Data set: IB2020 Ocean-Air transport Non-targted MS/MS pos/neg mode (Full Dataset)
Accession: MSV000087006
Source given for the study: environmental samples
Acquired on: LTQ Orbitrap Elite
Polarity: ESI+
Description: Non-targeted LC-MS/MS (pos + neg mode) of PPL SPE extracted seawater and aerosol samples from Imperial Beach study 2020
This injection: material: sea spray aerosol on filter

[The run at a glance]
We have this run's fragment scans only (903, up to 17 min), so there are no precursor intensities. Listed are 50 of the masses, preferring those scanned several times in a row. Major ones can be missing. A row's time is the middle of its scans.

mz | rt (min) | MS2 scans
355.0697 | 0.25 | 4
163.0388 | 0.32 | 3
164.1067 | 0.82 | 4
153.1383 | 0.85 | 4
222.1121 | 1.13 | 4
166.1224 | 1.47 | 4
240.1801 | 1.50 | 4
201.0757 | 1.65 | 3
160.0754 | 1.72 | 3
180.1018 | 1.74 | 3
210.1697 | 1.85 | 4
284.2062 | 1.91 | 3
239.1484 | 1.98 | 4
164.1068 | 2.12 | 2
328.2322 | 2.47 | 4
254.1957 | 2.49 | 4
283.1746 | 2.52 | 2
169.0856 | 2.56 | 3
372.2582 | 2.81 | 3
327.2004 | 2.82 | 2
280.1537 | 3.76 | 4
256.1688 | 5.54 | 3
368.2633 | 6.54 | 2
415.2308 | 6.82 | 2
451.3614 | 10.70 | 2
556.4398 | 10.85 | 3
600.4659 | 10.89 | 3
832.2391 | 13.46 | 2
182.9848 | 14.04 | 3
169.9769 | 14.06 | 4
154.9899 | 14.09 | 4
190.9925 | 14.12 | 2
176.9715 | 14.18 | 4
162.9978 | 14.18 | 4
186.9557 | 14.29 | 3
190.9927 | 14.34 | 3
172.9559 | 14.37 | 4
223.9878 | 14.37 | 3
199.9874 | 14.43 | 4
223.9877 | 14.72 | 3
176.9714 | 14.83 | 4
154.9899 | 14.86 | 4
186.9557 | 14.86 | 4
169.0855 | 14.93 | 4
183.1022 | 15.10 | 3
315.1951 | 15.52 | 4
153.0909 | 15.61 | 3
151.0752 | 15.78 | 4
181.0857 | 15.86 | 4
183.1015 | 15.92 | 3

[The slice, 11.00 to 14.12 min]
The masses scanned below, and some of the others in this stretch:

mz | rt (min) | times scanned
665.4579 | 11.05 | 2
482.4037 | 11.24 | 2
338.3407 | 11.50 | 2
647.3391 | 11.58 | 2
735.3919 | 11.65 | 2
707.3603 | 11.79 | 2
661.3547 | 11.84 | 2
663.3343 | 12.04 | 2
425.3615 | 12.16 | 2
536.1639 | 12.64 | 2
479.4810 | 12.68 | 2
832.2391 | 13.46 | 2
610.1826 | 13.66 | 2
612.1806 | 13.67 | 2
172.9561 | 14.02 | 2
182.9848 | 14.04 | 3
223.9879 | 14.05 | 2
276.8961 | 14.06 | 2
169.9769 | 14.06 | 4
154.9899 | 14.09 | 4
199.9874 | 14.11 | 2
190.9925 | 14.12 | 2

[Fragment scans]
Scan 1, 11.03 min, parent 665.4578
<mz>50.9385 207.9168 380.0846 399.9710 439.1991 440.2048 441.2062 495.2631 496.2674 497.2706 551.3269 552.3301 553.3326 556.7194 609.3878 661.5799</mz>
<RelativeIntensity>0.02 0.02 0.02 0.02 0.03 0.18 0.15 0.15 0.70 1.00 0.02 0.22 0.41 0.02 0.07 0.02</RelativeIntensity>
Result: Tentative composition C42H64O4P+. What was isolated is the M+2 isotope of that ion.

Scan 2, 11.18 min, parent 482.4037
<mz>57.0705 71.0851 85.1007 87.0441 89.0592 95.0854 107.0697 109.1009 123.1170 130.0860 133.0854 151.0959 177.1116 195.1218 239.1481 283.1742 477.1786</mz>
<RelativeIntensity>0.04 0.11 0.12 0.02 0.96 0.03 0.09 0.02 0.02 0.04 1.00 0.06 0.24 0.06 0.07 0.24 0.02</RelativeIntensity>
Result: C25H56NO7+; most likely C25H52O7 as [M+NH4]+. No structure assigned. Likely class: Organooxygen compounds.
Fragment ions:
m/z 71.0851 C5H11+
m/z 85.1007 C6H13+
m/z 107.0697 C4H11O3+
m/z 151.0959 C6H15O4+
m/z 195.1218 C8H19O5+
m/z 239.1481 C10H23O6+
m/z 283.1742 C12H27O7+
Candidates for C25H52O7 [M+NH4]+, with the chance of each:
CCCCCCCCCCCCCOCCOCCOCCOCCOCCOCCO: 27%
CCCCCCCCCCCC(C)OCCOCCOCCOCCOCCOCCO (in silico): 8%
other: 65%

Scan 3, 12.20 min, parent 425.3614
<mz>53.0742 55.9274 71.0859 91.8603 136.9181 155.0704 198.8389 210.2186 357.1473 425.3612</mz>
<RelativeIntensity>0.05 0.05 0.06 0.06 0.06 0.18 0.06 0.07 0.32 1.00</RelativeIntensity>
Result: Tentative composition C26H49O4+.

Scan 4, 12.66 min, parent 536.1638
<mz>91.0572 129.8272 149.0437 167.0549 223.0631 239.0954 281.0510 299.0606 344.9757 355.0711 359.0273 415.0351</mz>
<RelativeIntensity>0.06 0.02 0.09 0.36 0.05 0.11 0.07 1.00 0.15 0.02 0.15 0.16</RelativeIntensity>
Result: Reads as siloxane background ion.

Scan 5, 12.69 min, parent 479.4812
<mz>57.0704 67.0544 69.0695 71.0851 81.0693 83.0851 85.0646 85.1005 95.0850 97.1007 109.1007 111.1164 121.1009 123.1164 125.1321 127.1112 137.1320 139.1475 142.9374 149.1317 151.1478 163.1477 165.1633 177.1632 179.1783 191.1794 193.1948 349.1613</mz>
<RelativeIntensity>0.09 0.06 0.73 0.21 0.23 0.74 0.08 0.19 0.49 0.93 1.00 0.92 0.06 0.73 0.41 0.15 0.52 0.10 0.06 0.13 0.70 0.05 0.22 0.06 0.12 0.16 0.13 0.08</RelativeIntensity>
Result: Tentative composition C32H63O2+.
Fragment ions:
m/z 57.0704 C4H9+
m/z 67.0544 C5H7+
m/z 69.0695 C5H9+
m/z 71.0851 C5H11+
m/z 81.0693 C6H9+
m/z 83.0851 C6H11+
m/z 85.0646 C5H9O+
m/z 85.1005 C6H13+
m/z 95.0850 C7H11+
m/z 97.1007 C7H13+
m/z 109.1007 C8H13+
m/z 111.1164 C8H15+
m/z 121.1009 C9H13+
m/z 123.1164 C9H15+
m/z 125.1321 C9H17+
m/z 127.1112 C8H15O+
m/z 137.1320 C10H17+
m/z 139.1475 C10H19+
m/z 149.1317 C11H17+
m/z 151.1478 C11H19+
m/z 163.1477 C12H19+
m/z 165.1633 C12H21+
m/z 177.1632 C13H21+
m/z 179.1783 C13H23+
m/z 191.1794 C14H23+
m/z 193.1948 C14H25+

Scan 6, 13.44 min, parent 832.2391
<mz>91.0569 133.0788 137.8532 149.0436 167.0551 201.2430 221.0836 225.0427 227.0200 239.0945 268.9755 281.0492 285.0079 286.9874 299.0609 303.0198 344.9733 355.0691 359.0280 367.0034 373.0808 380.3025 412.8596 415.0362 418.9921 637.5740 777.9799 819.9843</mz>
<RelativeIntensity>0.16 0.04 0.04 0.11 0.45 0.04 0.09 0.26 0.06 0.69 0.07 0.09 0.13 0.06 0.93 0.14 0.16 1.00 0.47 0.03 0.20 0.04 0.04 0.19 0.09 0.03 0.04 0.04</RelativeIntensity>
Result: Reads as siloxane background ion.

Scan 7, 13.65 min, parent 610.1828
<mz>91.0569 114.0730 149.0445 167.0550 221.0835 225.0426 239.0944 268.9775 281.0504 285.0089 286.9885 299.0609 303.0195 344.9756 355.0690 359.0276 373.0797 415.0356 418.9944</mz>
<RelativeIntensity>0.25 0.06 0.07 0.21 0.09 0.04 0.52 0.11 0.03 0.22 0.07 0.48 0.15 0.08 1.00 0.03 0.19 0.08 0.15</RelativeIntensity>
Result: Reads as siloxane background ion.

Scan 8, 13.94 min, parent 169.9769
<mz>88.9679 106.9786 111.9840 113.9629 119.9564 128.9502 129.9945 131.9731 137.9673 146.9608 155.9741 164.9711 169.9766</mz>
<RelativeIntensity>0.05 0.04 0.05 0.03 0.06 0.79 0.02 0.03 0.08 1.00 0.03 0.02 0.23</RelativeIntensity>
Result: Reads as inorganic or metal-containing ion.

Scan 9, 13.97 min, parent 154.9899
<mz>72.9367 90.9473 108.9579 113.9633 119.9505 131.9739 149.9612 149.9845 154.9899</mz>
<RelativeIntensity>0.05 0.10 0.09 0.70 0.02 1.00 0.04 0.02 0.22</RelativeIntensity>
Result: Reads as inorganic or metal-containing ion.

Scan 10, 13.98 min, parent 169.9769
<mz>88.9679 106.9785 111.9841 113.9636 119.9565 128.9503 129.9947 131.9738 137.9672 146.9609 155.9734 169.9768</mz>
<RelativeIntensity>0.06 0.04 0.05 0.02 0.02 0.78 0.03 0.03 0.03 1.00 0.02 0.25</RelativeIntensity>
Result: Reads as inorganic or metal-containing ion.

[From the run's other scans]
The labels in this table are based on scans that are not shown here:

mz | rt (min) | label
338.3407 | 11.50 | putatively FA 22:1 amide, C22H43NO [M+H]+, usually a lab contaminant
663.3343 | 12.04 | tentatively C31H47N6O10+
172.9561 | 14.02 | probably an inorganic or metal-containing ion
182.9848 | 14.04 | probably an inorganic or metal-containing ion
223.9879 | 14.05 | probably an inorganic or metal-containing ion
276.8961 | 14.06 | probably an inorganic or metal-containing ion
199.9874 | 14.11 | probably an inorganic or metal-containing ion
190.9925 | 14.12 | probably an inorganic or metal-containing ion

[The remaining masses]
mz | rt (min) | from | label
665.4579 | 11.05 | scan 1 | perhaps an isotope peak of C42H64O4P+
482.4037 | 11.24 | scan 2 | probably C25H52O7 [M+NH4]+
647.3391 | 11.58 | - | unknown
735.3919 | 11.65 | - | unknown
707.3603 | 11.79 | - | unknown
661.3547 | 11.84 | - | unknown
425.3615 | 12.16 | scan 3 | tentatively C26H49O4+
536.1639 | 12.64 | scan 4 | probably a siloxane background ion
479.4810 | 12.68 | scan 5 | tentatively C32H63O2+
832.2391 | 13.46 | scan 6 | probably a siloxane background ion
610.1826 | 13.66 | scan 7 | probably a siloxane background ion
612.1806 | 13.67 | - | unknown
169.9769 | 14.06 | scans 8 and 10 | probably an inorganic or metal-containing ion
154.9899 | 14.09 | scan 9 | probably an inorganic or metal-containing ion